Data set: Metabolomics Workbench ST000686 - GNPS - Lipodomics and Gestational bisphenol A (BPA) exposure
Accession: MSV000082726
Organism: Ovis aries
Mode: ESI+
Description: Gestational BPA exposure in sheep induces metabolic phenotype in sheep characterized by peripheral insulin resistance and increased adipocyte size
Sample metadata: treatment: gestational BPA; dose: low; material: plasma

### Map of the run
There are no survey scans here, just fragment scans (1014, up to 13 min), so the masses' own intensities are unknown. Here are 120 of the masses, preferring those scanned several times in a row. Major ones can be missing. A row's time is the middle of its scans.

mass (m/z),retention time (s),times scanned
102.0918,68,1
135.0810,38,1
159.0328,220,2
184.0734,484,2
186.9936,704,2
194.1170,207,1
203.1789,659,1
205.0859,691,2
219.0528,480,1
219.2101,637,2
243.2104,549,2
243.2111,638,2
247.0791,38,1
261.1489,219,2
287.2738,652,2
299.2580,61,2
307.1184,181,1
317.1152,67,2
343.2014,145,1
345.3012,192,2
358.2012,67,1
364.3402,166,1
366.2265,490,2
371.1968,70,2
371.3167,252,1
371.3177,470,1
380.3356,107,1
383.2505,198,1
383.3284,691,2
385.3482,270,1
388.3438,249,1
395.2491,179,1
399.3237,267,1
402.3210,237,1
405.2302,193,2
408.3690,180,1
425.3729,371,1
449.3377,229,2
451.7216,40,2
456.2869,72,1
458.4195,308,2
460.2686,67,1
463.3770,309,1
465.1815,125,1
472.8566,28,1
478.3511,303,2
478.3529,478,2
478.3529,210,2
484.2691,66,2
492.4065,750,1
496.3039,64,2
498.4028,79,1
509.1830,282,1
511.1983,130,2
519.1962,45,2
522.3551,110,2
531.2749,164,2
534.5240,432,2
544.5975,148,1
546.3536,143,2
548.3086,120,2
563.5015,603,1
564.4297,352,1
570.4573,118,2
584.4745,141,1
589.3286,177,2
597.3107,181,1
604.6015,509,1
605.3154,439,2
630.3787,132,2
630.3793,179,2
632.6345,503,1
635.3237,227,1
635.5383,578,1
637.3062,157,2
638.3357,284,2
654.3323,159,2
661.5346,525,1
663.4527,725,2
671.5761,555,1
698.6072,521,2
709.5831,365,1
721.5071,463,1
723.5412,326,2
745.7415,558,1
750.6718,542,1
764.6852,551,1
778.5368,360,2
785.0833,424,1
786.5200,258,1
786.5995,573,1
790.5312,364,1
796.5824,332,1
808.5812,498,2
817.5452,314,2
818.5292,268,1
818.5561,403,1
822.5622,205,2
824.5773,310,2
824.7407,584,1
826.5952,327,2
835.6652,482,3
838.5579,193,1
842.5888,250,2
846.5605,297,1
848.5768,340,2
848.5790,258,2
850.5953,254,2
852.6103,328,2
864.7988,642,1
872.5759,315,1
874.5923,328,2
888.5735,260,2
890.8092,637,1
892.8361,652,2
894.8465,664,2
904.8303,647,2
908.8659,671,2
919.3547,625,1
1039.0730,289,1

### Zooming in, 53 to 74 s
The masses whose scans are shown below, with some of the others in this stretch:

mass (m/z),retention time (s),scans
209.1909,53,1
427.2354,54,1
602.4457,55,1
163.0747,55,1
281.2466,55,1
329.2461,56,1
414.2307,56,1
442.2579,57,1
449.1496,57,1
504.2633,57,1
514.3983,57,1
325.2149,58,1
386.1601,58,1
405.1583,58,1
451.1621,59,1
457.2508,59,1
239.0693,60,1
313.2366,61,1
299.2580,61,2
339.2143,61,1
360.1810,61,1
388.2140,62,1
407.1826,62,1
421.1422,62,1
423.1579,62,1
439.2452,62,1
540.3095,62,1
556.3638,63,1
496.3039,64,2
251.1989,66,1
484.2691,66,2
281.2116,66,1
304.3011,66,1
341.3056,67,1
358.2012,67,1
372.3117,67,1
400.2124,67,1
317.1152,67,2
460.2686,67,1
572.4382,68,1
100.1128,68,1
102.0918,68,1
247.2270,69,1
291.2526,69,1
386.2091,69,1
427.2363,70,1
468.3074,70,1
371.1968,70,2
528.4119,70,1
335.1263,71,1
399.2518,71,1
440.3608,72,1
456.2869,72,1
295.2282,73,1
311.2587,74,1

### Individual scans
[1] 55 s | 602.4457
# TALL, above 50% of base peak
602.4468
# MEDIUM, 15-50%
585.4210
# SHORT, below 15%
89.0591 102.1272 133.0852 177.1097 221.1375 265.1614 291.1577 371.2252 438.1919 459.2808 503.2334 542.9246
Tentatively CCCCCCCCCOCCOCCOCCOCCOCCOCCOCCOCCOCCOCCO (C29H60O11, [M+NH4]+). (p = 0.52).
Annotated peaks: 89.0591 = C4H9O2+; 133.0852 = C6H13O3+; 221.1375 = C10H21O5+; 291.1577 = C17H23O4+; 371.2252 = C16H35O9+; 459.2808 = C20H43O11+; 585.4210 = C29H61O11+ loss of NH3; 602.4468 = precursor
Structure candidates for C29H60O11 [M+NH4]+, most likely first: CCCCCCCCCOCCOCCOCCOCCOCCOCCOCCOCCOCCOCCO 52%; something else 48%

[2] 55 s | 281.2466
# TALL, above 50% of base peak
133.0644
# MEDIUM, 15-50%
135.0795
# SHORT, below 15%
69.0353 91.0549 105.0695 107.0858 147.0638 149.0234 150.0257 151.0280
The ion is C18H33O2+. This ion alone may not settle the call.

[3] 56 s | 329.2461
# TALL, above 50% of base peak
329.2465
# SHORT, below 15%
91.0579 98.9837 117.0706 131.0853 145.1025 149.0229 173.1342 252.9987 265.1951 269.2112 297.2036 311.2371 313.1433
The ion is C22H33O2+.

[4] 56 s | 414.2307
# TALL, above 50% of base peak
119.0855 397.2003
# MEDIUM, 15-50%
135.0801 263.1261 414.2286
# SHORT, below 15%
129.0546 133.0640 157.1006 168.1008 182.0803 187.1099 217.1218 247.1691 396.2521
C24H32NO5+; most likely C24H28O5 as [M+NH4]+. No structure assigned. (p = 0.86).
Annotated peaks: 119.0855 = C9H11+; 129.0546 = C6H9O3+; 133.0640 = C9H9O+; 135.0801 = C9H11O+; 182.0803 = C9H12NO3+; 217.1218 = C14H17O2+; 247.1691 = C16H23O2+; 263.1261 = C15H19O4+; 397.2003 = C24H29O5+ loss of NH3; 414.2286 = precursor

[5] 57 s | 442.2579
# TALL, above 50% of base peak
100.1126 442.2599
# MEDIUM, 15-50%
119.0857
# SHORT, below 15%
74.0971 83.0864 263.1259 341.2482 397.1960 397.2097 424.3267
Small ions: 119.0857 C9H11+, 100.1126 C6H14N+, 83.0864 C6H11+.

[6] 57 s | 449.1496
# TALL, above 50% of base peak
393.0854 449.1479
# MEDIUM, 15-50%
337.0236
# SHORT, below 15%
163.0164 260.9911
Precursor loses C4H8 to 393.0854. Formula candidates: C20H25N4O6S+ 0.16.

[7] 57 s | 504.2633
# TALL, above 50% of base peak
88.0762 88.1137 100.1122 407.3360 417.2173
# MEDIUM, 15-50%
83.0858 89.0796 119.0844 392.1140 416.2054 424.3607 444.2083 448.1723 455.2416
Small ions: 100.1122 C6H14N+, 88.0762 C4H10NO+, 83.0858 C6H11+.

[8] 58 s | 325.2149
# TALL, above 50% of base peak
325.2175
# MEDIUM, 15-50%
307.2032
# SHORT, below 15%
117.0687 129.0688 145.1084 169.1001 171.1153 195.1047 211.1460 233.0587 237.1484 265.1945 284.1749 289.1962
Ion formula probably C22H29O2+. (p = 0.88).
Annotated peaks: 117.0687 = C9H9+; 129.0688 = C10H9+; 169.1001 = C13H13+; 171.1153 = C13H15+; 265.1945 = C20H25+ loss of C2H4O2; 289.1962 = C22H25+ loss of 2 H2O; 307.2032 = C22H27O+ loss of H2O; 325.2175 = precursor

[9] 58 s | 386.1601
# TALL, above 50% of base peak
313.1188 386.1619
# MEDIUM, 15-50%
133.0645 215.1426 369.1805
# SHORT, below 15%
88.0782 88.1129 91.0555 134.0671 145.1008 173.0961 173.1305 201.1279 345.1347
Small ions: 145.1008 C11H13+, 88.1129 C5H14N+.

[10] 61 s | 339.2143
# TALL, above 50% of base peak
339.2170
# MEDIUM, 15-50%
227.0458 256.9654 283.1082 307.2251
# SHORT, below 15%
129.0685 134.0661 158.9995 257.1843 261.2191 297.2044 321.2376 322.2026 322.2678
Precursor loses C2H2O to 297.2044.

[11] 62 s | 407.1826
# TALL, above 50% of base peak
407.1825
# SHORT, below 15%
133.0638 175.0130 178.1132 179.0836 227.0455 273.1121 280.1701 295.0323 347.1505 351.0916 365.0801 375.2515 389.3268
The ion is C23H28NaO5+. This ion alone may not settle the call.

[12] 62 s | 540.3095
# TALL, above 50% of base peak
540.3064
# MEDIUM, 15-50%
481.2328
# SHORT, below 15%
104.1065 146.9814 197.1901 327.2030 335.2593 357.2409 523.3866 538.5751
C26H48NNaO7P+; most likely C26H48NO7P as [M+Na]+. No structure assigned. (p = 0.77). Class: Glycerophospholipids.
Annotated peaks: 104.1065 = C5H14NO+; 146.9814 = C2H5NaO4P+; 197.1901 = C13H25O+; 335.2593 = C21H35O3+; 481.2328 = C23H39NaO7P+ loss of C3H9N; 540.3064 = precursor

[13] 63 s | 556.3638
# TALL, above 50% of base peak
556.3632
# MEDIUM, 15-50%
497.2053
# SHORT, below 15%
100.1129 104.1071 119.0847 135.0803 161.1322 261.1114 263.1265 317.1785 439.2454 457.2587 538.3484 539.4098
Small ions: 161.1322 C12H17+, 104.1071 C5H14NO+, 100.1129 C6H14N+. Possible markers: 104.1071 (choline).

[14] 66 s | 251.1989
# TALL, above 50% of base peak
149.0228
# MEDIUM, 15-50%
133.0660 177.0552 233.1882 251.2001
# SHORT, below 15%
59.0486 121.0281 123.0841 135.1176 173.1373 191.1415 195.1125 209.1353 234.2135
Ion formula probably C16H27O2+. This spectrum alone may not be enough to confirm it.

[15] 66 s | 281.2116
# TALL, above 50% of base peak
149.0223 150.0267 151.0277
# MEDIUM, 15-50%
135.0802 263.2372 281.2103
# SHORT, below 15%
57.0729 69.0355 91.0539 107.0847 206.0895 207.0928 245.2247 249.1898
Ion formula probably C17H29O3+. Much of the strong signal is not assigned to this ion.

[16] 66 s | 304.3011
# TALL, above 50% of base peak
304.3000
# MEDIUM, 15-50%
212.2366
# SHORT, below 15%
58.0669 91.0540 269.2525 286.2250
The ion is C21H38N+. (p = 1.00). Class: Benzene and substituted derivatives.
Annotated peaks: 91.0540 = C7H7+; 212.2366 = C14H30N+ loss of C7H8; 304.3000 = precursor

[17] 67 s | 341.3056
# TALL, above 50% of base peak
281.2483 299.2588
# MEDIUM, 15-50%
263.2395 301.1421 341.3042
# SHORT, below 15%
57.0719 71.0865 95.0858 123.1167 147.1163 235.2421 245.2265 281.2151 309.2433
C21H41O3+; most likely C21H40O3 as [M+H]+. No structure assigned. (p = 0.72).
Annotated peaks: 71.0865 = C5H11+; 95.0858 = C7H11+; 123.1167 = C9H15+; 147.1163 = C11H15+; 235.2421 = C17H31+; 245.2265 = C18H29+; 281.2483 = C18H33O2+ loss of C3H8O; 299.2588 = C18H35O3+ loss of C3H6; 341.3042 = precursor

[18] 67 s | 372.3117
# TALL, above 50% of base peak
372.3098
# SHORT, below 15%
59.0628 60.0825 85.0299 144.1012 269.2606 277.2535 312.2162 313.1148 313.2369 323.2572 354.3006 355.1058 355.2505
The ion is C21H42NO4+.

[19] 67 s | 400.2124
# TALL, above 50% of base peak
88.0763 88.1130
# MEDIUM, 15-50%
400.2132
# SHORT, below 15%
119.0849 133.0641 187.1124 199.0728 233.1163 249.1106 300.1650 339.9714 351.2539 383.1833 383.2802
Ion formula probably C23H30NO5+. A better scan would help confirm this. (p = 0.70).
Annotated peaks: 119.0849 = C9H11+; 133.0641 = C9H9O+; 187.1124 = C13H15O+; 233.1163 = C14H17O3+; 249.1106 = C14H17O4+; 383.1833 = C23H27O5+ loss of NH3; 400.2132 = precursor

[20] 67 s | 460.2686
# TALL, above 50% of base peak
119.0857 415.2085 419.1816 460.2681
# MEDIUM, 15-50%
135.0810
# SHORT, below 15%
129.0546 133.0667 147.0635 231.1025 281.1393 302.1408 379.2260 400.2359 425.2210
Ion formula probably C26H38NO6+. (p = 0.59).
Annotated peaks: 119.0857 = C9H11+; 129.0546 = C6H9O3+; 135.0810 = C9H11O+; 281.1393 = C15H21O5+; 379.2260 = C25H31O3+; 415.2085 = C24H31O6+ loss of C2H7N; 460.2681 = precursor

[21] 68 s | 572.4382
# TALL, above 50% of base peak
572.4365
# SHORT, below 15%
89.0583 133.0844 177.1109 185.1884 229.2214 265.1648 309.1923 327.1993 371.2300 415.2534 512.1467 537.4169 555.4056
C28H62NO10+; most likely C28H58O10 as [M+NH4]+. No structure assigned. (p = 0.94). Class: Organooxygen compounds.
Annotated peaks: 89.0583 = C4H9O2+; 177.1109 = C8H17O4+; 185.1884 = C12H25O+; 265.1648 = C12H25O6+; 309.1923 = C14H29O7+; 327.1993 = C14H31O8+; 371.2300 = C16H35O9+; 415.2534 = C18H39O10+; 555.4056 = C28H59O10+ loss of NH3; 572.4365 = precursor
Structure candidates for C28H58O10 [M+NH4]+, most likely first: CCCCCCCCCCOCCOCCOCCOCCOCCOCCOCCOCCOCCO 52%; CC(C)CCCCCCCOCCOCCOCCOCCOCCOCCOCCOCCOCCO 6%; something else 42%

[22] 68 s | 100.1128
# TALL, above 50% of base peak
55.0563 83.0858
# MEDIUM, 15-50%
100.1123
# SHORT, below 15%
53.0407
The ion is C6H14N+. A better scan would help confirm this. Much of the strong signal is not assigned to this ion.

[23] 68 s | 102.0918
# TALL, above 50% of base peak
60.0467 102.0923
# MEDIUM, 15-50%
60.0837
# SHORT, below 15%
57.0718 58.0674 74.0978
Ion formula probably C5H12NO+.

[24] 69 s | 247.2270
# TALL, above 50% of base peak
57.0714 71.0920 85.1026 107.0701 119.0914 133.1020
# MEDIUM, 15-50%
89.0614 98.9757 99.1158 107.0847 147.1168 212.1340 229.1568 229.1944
Ion formula probably C14H31O3+. A better scan would help confirm this.

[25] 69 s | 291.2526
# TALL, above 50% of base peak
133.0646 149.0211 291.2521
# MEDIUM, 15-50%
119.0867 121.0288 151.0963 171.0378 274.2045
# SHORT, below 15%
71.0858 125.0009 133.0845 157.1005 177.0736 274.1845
Small ions: 71.0858 C5H11+.

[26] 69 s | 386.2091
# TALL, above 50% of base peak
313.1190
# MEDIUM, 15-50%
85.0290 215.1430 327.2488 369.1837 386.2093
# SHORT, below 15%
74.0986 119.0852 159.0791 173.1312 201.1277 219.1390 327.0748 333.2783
Precursor loses NH3 to 369.1837. Small ions: 119.0852 C9H11+, 85.0290 C4H5O2+. Formula candidates: C19H33NO5P+ 0.49; C18H32N3O4S+ 0.21; C21H28N3O4+ 0.19.

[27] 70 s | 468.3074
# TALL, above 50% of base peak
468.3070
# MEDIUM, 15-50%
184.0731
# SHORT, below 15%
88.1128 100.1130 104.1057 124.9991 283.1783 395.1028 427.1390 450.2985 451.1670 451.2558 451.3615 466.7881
Lipid: LPC 14:0 (C22H46NO7P, [M+H]+). Branching and the place of the chain on the backbone are not determined.
Annotated peaks: 88.1128 = C5H14N+; 100.1130 = C6H14N+; 104.1057 = C5H14NO+; 124.9991 = C2H6O4P+; 184.0731 = C5H15NO4P+; 450.2985 = C22H45NO6P+ loss of H2O; 468.3070 = precursor

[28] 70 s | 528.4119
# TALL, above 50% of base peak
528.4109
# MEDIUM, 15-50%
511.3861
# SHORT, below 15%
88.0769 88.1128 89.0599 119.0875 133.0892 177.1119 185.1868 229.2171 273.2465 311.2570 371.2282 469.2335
C26H58NO9+; most likely C26H54O9 as [M+NH4]+. No structure assigned. (p = 0.86). Class: Organooxygen compounds.
Annotated peaks: 89.0599 = C4H9O2+; 177.1119 = C8H17O4+; 229.2171 = C14H29O2+; 371.2282 = C16H35O9+; 511.3861 = C26H55O9+ loss of NH3; 528.4109 = precursor
Structure candidates for C26H54O9 [M+NH4]+, most likely first: CCCCCCCCCCOCCOCCOCCOCCOCCOCCOCCOCCO 45%; something else 55%

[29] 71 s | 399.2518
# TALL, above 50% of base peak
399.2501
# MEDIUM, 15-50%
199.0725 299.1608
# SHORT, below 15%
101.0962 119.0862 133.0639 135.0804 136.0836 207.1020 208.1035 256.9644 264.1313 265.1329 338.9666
Tentatively Tri(butoxyethyl)phosphate, CCCCOCCOP(=O)(OCCOCCCC)OCCOCCCC (C18H39O7P, [M+H]+). (p = 0.58). Class: Organic phosphoric acids and derivatives.
Annotated peaks: 101.0962 = C6H13O+; 119.0862 = C9H11+; 133.0639 = C9H9O+; 135.0804 = C9H11O+; 199.0725 = C6H16O5P+; 207.1020 = C12H15O3+; 299.1608 = C12H28O6P+; 399.2501 = precursor
Structure candidates for C18H39O7P [M+H]+, most likely first: Tri(butoxyethyl)phosphate, CCCCOCCOP(=O)(OCCOCCCC)OCCOCCCC 70%; tris[1-(2-methylpropoxy)ethyl] phosphate, CC(C)COC(C)OP(=O)(OC(C)OCC(C)C)OC(C)OCC(C)C 12%; something else 18%

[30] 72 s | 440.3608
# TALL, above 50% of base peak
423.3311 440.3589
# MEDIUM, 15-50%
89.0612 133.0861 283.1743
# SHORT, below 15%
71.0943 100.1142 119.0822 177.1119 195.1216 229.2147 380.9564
Tentatively CCCCCCCCCCOCCOCCOCCOCCOCCOCCO or a related isomer (C22H46O7, [M+NH4]+). (p = 0.60). Class: Organooxygen compounds.
Annotated peaks: 133.0861 = C6H13O3+; 177.1119 = C8H17O4+; 229.2147 = C14H29O2+; 283.1743 = C12H27O7+; 423.3311 = C22H47O7+ loss of NH3; 440.3589 = precursor

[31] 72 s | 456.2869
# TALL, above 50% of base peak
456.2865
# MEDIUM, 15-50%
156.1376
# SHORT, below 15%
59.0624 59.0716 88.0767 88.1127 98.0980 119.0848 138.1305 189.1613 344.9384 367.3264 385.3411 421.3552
Small ions: 88.1127 C5H14N+, 88.0767 C4H10NO+.

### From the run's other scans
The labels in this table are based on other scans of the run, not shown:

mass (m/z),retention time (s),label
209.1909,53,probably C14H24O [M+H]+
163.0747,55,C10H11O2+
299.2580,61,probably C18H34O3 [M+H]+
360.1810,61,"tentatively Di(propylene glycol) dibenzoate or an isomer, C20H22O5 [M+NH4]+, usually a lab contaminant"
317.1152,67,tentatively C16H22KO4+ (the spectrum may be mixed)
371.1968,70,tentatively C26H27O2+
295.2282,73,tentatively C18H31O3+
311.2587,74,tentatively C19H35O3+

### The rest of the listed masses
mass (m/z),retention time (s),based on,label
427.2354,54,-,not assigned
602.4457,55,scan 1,"tentatively CCCCCCCCCOCCOCCOCCOCCOCCOCCOCCOCCOCCOCCO, C29H60O11 [M+NH4]+, usually a lab contaminant"
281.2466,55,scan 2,probably C18H33O2+
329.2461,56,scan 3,probably C22H33O2+
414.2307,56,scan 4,probably C24H28O5 [M+NH4]+
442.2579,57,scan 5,not assigned
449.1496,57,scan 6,not assigned
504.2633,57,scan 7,not assigned
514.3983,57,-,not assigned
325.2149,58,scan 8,tentatively C22H29O2+
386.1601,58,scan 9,not assigned
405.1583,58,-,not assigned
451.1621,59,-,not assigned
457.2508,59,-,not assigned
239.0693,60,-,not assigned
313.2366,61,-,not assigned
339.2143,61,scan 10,not assigned
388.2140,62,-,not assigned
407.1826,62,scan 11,probably C23H28NaO5+
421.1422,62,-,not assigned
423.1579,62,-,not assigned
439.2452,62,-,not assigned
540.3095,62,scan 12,probably C26H48NO7P [M+Na]+
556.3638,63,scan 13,not assigned
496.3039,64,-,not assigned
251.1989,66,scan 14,tentatively C16H27O2+
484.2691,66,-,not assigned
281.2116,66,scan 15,tentatively C17H29O3+ (the spectrum may be mixed)
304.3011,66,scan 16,C21H38N+
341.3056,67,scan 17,probably C21H40O3 [M+H]+
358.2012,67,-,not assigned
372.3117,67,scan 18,probably C21H42NO4+
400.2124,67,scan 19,tentatively C23H30NO5+
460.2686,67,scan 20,tentatively C26H38NO6+
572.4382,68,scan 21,probably C28H58O10 [M+NH4]+
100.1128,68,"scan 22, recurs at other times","probably C6H14N+ (the spectrum may be mixed) (perhaps background, or a peak's tail)"
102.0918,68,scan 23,tentatively C5H12NO+
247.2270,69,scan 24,tentatively C14H31O3+
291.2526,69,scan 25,not assigned
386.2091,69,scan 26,not assigned
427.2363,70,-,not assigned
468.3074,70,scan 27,"LPC 14:0, C22H46NO7P [M+H]+"
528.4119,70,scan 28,probably C26H54O9 [M+NH4]+
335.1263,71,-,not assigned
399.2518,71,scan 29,"tentatively Tri(butoxyethyl)phosphate, C18H39O7P [M+H]+, usually a lab contaminant"
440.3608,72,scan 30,"tentatively CCCCCCCCCCOCCOCCOCCOCCOCCOCCO or an isomer, C22H46O7 [M+NH4]+, usually a lab contaminant"
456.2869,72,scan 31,not assigned